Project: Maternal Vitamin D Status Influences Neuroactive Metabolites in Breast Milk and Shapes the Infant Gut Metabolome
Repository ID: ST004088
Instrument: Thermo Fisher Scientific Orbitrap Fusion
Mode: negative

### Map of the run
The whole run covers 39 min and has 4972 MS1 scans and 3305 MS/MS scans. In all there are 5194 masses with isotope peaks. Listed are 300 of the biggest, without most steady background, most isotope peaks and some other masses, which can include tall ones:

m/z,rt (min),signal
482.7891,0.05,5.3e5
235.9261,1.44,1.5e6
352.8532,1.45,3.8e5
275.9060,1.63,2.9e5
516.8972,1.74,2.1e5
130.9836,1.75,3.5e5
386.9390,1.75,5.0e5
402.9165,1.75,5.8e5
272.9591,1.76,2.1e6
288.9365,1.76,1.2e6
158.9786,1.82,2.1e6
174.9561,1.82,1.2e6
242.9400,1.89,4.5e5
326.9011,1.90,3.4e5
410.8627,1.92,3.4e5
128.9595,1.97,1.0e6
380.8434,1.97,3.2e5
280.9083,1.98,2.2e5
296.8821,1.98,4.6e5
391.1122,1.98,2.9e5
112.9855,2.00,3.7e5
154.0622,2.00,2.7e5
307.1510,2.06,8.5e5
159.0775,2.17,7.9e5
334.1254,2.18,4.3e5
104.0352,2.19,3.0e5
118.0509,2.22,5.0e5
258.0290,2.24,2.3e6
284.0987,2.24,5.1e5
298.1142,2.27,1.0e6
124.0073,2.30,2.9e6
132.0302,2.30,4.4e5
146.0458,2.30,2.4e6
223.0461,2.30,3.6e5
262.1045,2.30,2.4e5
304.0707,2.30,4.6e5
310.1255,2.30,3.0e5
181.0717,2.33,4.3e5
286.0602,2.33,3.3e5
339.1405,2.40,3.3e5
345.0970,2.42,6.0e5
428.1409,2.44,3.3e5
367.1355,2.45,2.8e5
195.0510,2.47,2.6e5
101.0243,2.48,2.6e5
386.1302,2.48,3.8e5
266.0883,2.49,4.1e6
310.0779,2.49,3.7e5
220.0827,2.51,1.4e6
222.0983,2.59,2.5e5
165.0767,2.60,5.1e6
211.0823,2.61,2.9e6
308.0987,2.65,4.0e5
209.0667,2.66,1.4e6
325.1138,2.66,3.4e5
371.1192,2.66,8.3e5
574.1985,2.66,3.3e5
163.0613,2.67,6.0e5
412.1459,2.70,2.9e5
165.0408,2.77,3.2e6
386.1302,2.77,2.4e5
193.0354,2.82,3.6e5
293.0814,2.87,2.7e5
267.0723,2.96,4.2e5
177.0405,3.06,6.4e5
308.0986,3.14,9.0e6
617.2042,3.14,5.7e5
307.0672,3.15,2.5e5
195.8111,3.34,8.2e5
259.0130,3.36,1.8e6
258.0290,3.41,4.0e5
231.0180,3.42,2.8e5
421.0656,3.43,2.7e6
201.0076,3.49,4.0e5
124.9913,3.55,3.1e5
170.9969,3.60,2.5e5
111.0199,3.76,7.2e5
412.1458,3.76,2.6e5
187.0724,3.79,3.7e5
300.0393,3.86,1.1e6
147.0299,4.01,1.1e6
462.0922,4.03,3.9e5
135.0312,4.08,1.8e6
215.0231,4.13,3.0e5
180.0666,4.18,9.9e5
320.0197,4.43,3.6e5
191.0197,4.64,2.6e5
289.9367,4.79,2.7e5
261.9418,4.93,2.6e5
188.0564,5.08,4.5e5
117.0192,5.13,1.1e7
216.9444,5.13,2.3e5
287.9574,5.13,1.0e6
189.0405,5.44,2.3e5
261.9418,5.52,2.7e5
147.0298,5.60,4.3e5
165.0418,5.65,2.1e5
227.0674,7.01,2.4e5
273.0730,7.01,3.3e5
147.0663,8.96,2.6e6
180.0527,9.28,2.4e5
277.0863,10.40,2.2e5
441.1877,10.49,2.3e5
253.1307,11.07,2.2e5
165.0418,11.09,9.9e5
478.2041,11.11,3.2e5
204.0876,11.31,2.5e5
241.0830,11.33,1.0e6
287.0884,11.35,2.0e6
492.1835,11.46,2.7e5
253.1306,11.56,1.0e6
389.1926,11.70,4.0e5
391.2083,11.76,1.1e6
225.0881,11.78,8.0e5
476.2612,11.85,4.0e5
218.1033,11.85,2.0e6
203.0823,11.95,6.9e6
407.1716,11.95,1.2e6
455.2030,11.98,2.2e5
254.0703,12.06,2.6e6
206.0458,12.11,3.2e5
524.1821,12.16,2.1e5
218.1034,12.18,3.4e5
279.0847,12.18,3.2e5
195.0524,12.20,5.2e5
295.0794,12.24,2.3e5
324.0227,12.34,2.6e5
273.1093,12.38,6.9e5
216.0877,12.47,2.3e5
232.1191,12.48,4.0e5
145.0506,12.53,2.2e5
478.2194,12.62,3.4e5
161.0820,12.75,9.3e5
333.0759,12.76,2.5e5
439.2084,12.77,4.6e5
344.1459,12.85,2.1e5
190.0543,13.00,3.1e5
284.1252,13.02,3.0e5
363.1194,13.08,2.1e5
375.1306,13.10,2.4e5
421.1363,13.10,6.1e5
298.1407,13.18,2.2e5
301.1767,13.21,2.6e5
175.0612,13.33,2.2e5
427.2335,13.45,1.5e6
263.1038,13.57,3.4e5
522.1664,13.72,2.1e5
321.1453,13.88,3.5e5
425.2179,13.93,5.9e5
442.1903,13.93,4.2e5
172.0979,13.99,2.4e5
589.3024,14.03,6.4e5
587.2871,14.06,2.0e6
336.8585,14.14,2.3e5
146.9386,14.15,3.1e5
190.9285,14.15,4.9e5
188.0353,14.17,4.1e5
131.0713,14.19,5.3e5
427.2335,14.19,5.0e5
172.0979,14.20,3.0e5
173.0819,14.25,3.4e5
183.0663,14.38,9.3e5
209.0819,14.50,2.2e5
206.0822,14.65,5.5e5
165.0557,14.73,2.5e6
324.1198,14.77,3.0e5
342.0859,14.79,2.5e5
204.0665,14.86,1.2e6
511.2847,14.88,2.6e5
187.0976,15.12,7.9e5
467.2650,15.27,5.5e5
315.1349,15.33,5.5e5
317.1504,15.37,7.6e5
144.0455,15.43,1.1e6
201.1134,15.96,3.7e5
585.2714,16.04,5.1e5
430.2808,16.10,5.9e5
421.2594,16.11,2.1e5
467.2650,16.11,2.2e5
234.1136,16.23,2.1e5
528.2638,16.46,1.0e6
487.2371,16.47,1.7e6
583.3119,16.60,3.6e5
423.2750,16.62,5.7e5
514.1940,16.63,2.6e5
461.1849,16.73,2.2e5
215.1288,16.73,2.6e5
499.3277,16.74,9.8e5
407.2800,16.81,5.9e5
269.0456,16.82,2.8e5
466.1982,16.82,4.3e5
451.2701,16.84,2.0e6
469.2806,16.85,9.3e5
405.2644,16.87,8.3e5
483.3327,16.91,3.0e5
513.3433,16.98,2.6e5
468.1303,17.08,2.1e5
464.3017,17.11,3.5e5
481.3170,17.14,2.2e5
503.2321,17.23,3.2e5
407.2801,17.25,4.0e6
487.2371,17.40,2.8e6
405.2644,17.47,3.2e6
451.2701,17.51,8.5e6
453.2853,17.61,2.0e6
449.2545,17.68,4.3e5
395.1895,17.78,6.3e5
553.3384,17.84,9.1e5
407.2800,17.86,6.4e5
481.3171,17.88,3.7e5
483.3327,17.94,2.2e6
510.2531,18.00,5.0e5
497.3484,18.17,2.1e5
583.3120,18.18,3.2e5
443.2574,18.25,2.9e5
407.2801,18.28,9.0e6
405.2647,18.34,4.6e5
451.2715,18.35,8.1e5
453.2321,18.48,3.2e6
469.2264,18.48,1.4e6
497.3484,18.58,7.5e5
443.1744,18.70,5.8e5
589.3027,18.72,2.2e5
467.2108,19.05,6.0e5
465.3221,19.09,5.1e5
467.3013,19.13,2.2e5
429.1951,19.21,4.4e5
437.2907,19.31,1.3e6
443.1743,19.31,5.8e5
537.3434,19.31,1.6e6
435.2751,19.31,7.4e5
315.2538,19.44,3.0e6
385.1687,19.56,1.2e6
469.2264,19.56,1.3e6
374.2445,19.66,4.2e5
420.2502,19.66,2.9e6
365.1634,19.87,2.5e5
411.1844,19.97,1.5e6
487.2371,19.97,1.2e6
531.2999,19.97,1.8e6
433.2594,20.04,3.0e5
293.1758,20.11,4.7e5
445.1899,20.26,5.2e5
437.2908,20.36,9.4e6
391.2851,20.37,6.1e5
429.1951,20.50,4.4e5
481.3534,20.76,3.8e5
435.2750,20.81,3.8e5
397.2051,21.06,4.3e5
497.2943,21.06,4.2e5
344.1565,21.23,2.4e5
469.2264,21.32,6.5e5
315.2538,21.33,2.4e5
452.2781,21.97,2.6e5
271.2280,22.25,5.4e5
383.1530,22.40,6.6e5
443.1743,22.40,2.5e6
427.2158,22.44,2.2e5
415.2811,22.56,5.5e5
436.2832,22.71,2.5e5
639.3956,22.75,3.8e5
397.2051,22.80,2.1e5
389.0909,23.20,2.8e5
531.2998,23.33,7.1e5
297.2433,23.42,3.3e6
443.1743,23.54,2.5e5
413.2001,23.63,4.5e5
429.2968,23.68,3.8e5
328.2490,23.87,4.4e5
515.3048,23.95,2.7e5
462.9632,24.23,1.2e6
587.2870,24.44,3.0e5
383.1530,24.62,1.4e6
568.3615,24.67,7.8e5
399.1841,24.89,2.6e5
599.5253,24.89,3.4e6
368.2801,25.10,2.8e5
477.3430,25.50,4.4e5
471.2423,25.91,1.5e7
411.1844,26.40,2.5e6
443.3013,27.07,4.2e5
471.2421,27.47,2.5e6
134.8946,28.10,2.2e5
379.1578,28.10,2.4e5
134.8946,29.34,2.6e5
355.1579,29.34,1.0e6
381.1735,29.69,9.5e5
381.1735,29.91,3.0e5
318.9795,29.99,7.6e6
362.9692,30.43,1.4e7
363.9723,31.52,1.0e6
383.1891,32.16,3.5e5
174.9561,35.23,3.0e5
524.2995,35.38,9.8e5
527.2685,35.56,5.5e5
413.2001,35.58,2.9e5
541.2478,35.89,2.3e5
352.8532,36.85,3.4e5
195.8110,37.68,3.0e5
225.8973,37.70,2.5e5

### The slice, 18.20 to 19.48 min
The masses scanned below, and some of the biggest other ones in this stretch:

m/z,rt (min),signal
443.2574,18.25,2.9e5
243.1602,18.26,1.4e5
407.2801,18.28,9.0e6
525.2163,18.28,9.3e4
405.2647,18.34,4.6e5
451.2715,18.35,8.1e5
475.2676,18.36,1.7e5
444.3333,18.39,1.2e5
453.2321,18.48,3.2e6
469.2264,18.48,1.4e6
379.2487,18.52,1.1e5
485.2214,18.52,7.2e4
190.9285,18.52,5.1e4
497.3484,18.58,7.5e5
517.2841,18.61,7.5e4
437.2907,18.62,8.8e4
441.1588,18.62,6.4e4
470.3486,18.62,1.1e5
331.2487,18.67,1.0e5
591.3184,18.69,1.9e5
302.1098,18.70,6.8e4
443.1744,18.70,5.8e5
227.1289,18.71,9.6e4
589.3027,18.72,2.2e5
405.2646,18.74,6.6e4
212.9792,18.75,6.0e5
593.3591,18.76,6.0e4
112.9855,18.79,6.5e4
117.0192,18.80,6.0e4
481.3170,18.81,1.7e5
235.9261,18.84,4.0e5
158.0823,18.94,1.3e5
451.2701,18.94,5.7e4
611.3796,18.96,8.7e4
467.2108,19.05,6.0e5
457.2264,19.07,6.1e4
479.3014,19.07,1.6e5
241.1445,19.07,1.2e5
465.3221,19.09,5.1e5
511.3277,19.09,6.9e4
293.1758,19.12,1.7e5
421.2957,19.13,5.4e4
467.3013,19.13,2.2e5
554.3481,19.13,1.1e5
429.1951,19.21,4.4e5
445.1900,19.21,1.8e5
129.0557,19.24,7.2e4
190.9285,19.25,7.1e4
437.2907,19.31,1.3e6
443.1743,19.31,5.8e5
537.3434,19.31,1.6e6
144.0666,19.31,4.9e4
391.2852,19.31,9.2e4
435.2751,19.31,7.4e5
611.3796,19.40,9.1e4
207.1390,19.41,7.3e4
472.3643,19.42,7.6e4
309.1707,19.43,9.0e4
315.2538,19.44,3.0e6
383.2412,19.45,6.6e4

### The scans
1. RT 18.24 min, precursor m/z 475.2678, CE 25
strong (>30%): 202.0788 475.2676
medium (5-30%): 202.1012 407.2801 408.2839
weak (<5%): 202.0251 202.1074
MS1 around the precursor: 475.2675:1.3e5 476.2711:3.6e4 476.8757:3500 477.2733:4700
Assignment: Tentatively cholic acid, CC(CCC(=O)O)C1CCC2C3C(O)CC4CC(O)CCC4(C)C3CC(O)C12C or a related isomer (C24H40O5, [M-H+HCOONa]-). This ion alone may not settle the call. (p = 0.69).
Fragment ions: 407.2801 C24H39O5- (CHNaO2 lost); 475.2676 precursor

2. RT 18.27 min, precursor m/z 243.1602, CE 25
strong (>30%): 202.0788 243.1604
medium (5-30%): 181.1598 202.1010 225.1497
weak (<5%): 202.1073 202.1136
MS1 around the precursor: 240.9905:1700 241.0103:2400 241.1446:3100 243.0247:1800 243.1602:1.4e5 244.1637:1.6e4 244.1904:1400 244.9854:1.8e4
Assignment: Composition C13H23O4-; not identified further. Much of the strong signal is not assigned to this ion.

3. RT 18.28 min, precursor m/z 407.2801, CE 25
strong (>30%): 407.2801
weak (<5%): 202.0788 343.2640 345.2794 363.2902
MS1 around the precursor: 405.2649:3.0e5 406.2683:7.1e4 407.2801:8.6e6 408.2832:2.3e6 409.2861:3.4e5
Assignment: Appears at about the same time as scan 1, and the two masses fit one molecule, C24H40O5, as [M-H+HCOONa]- there and [M-H]- here. That would make the ion C24H39O5-.

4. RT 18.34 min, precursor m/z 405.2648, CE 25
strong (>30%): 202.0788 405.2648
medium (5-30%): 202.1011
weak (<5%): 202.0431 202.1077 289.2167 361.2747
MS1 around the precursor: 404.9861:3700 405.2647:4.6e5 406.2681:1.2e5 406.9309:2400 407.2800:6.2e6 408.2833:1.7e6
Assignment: Likely formula C24H38O5 ([M-H]-, ion C24H37O5-). (p = 0.96).
Ranked candidates for C24H38O5 [M-H]-: 7-Ketodeoxycholic acid, CC(CCC(=O)O)C1CCC2C3C(=O)CC4CC(O)CCC4(C)C3CC(O)C12C, p=0.18; other, p=0.82

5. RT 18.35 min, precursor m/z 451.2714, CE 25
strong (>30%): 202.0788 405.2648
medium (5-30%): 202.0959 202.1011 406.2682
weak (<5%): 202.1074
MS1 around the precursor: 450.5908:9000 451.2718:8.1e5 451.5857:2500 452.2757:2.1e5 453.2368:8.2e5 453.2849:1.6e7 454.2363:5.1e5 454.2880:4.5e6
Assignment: Elutes with scan 4, and the two masses fit one molecule, C24H38O5, as [M-H]- there and [M+HCOO]- here. That would make the ion C25H39O7-.
Fragment ions: 405.2648 C24H37O5- (CH2O2 lost)

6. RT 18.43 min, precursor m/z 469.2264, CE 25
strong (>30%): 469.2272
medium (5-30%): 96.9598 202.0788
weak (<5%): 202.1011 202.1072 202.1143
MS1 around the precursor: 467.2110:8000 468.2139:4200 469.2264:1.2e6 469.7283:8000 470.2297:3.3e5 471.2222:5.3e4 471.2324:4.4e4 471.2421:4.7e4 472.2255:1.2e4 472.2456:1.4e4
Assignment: Likely magnesium adduct ion: MgC18H36N3O8Na-. (p = 0.50)

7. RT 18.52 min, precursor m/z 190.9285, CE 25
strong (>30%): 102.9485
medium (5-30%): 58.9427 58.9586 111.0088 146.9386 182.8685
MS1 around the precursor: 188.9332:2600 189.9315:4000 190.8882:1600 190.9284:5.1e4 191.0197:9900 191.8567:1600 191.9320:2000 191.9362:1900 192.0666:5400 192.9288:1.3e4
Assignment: Likely inorganic or metal-containing ion. (p = 0.80)

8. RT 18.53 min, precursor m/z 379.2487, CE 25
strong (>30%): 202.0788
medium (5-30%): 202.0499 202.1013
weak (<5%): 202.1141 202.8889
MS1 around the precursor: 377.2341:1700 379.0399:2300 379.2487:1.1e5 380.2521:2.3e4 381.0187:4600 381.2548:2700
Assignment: Tentative formulas, best first: C22H35O5- 0.69.

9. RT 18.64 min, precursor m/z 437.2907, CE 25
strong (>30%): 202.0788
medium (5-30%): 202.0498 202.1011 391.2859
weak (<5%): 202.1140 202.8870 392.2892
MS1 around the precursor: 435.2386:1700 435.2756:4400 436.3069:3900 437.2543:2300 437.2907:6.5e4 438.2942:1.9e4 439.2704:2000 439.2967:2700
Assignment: Best ion formula, uncertain: C25H41O6-. (p = 0.50)

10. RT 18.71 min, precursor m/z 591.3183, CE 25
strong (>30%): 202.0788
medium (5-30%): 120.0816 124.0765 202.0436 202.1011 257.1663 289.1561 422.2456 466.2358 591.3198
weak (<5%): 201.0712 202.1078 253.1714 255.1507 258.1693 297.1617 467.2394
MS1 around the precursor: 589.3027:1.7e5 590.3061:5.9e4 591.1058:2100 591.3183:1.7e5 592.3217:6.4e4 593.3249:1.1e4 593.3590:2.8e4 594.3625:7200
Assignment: Unassigned.

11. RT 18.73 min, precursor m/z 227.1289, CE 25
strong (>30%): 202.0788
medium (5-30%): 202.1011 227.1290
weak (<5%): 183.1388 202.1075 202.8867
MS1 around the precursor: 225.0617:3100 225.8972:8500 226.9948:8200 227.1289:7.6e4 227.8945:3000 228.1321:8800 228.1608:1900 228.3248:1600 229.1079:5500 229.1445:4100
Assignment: Likely formula C12H20O4 ([M-H]-, ion C12H19O4-). Much of the strong signal is not assigned to this ion.

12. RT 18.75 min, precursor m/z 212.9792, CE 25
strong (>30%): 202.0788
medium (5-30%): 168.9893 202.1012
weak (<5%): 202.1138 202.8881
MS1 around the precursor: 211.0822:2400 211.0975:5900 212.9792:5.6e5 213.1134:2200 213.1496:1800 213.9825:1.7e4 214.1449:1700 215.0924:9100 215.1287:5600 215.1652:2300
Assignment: Composition C4F7O2-; not identified further. Much of the strong signal is not assigned to this ion.

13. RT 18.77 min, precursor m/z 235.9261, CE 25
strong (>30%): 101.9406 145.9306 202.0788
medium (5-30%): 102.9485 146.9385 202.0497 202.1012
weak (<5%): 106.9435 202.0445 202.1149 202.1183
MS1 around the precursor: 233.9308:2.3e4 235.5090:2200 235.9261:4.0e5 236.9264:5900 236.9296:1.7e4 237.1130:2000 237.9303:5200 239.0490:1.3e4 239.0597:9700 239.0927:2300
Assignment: Likely inorganic or metal-containing ion. (p = 0.80)

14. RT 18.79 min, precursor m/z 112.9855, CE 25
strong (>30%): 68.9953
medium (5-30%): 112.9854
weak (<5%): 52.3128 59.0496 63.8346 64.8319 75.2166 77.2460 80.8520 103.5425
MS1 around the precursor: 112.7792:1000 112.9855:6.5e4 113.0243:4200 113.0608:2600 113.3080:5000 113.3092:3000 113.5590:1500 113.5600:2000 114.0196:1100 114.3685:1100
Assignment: Likely Trifluoroacetic acid, O=C(O)C(F)(F)F (C2HF3O2, [M-H]-). (p = 0.81).
Ranked candidates for C2HF3O2 [M-H]-: Trifluoroacetic acid, O=C(O)C(F)(F)F, p=0.81; other, p=0.19
Fragment ions: 68.9953 CF3- (CO2 lost); 112.9854 precursor

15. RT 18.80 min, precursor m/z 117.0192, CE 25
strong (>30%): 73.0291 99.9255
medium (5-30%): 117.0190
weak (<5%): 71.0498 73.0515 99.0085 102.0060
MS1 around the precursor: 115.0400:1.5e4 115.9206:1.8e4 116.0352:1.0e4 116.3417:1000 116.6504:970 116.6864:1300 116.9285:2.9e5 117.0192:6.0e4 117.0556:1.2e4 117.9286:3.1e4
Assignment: Likely formula C4H6O4 ([M-H]-, ion C4H5O4-). The spectrum may be mixed.

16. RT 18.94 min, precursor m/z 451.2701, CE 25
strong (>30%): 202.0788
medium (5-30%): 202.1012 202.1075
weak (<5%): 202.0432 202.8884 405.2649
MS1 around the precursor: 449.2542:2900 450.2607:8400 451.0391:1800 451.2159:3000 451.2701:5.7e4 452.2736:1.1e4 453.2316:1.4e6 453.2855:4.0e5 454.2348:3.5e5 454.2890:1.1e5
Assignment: Best ion formula, uncertain: C25H39O7-. (p = 0.88)

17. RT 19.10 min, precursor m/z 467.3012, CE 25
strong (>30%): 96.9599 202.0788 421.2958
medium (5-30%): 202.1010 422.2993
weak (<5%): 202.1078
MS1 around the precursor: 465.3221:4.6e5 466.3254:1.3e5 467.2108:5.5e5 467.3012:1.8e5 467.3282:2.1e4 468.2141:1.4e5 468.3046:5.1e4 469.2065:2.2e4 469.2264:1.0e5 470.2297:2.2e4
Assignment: Best ion formula, uncertain: C26H43O7-. The spectrum may be mixed.

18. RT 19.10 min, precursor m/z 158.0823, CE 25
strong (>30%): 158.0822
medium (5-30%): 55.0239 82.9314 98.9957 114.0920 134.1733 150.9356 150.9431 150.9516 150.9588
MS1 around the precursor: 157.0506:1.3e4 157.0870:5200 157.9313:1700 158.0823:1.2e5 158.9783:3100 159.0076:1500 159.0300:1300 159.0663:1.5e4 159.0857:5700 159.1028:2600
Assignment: Best ion formula, uncertain: C7H12NO3-.

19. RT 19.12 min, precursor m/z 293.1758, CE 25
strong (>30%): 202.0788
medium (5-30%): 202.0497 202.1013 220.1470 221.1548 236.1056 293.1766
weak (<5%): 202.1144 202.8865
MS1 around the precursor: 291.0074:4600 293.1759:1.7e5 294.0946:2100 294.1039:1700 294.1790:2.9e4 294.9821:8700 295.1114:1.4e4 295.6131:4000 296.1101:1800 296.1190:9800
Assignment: Likely formula C17H26O4 ([M-H]-, ion C17H25O4-). Much of the strong signal is not assigned to this ion.

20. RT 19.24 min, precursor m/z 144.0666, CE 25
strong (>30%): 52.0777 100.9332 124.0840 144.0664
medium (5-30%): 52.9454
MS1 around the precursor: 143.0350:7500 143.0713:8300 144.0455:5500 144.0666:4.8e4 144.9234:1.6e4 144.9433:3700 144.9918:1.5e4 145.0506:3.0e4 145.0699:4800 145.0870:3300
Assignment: Best ion formula, uncertain: C6H10NO3-.

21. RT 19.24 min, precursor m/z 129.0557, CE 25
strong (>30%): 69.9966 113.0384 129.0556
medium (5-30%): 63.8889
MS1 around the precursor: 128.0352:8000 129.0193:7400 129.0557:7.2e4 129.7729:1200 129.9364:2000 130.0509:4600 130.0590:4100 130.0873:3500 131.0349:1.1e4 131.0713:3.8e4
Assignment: Composition C6H9O3-; not identified further.

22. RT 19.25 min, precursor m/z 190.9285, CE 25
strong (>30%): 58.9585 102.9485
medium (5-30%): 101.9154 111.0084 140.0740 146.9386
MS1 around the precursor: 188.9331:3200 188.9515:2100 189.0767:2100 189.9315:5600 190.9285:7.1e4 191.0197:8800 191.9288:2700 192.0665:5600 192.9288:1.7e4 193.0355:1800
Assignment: Likely inorganic or metal-containing ion. (p = 0.80)

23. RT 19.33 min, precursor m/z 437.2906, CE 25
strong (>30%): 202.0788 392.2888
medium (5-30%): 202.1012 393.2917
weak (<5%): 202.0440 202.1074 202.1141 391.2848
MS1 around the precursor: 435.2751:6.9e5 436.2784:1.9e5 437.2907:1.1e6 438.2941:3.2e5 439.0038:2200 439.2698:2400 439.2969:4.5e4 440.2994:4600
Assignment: Best ion formula, uncertain: C25H41O6-. (p = 0.50)

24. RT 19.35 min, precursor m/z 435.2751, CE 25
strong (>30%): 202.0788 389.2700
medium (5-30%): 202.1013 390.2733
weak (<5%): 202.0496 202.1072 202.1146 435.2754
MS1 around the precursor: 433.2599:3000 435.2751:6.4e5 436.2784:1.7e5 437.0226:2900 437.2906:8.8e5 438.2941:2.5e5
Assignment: Composition C25H39O6-; not identified further.

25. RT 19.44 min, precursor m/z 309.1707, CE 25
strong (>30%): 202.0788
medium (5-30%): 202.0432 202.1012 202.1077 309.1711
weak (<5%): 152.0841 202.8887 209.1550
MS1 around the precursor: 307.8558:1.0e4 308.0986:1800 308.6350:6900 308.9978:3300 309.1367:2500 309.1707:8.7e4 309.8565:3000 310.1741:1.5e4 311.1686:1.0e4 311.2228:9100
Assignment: Best ion formula, uncertain: C17H25O5-. This spectrum alone may not be enough to confirm it. Much of the strong signal is not assigned to this ion.

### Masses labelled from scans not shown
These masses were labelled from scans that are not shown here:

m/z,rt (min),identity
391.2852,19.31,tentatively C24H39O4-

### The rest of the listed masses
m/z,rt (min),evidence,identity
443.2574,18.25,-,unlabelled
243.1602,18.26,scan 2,probably C13H23O4- (the spectrum may be mixed)
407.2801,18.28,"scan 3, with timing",probably [M-H]- of the molecule that gives 475.2676 (tentatively cholic acid or an isomer)
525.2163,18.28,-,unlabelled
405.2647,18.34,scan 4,probably C24H38O5 [M-H]-
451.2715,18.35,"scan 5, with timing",probably [M+HCOO]- of the molecule that gives 405.2647 (C24H38O5)
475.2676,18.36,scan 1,"tentatively cholic acid or an isomer, C24H40O5 [M-H+HCOONa]-"
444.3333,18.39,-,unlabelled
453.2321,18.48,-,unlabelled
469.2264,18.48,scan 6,probably a magnesium adduct ion
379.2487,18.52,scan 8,unlabelled
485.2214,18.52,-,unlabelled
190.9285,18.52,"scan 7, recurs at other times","probably an inorganic or metal-containing ion (perhaps background, or a peak's tail)"
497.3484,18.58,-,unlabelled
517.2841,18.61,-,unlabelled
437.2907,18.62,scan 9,tentatively C25H41O6-
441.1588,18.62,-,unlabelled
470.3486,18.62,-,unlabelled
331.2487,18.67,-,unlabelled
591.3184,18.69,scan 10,unlabelled
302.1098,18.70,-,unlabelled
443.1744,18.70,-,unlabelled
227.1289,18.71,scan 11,probably C12H20O4 [M-H]- (the spectrum may be mixed)
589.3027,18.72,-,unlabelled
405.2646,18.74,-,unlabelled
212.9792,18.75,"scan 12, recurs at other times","probably C4F7O2- (the spectrum may be mixed) (perhaps background, or a peak's tail)"
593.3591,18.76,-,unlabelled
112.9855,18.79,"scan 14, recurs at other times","likely Trifluoroacetic acid, C2HF3O2 [M-H]-, usually a lab contaminant (perhaps background, or a peak's tail)"
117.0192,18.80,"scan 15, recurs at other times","probably C4H6O4 [M-H]- (the spectrum may be mixed) (perhaps background, or a peak's tail)"
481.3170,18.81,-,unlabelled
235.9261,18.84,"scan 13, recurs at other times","probably an inorganic or metal-containing ion (perhaps background, or a peak's tail)"
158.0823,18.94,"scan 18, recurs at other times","tentatively C7H12NO3- (perhaps background, or a peak's tail)"
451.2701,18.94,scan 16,tentatively C25H39O7-
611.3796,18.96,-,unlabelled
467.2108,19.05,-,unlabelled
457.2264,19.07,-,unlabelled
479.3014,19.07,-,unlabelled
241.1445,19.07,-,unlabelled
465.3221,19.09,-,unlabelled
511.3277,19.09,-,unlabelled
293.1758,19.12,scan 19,probably C17H26O4 [M-H]- (the spectrum may be mixed)
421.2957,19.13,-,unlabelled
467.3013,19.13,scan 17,tentatively C26H43O7- (the spectrum may be mixed)
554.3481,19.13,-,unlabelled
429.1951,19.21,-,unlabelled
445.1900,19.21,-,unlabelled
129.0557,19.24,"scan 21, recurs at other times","probably C6H9O3- (perhaps background, or a peak's tail)"
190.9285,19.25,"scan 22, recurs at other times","probably an inorganic or metal-containing ion (perhaps background, or a peak's tail)"
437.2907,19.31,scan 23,tentatively C25H41O6-
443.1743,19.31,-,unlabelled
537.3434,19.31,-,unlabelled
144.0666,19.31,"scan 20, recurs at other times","tentatively C6H10NO3- (perhaps background, or a peak's tail)"
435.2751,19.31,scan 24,probably C25H39O6-
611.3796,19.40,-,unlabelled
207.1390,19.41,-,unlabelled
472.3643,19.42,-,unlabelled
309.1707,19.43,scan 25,tentatively C17H25O5- (the spectrum may be mixed)
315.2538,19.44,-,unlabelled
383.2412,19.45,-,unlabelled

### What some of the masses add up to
- At 18.34 min, 2 masses probably come from one molecule, C24H38O5: 405.2647 [M-H]- and 451.2715 [M+HCOO]-.
- At 18.36 min, 2 masses probably come from one molecule, tentatively cholic acid or an isomer (C24H40O5): 475.2676 [M-H+HCOONa]- and 407.2801 [M-H]-.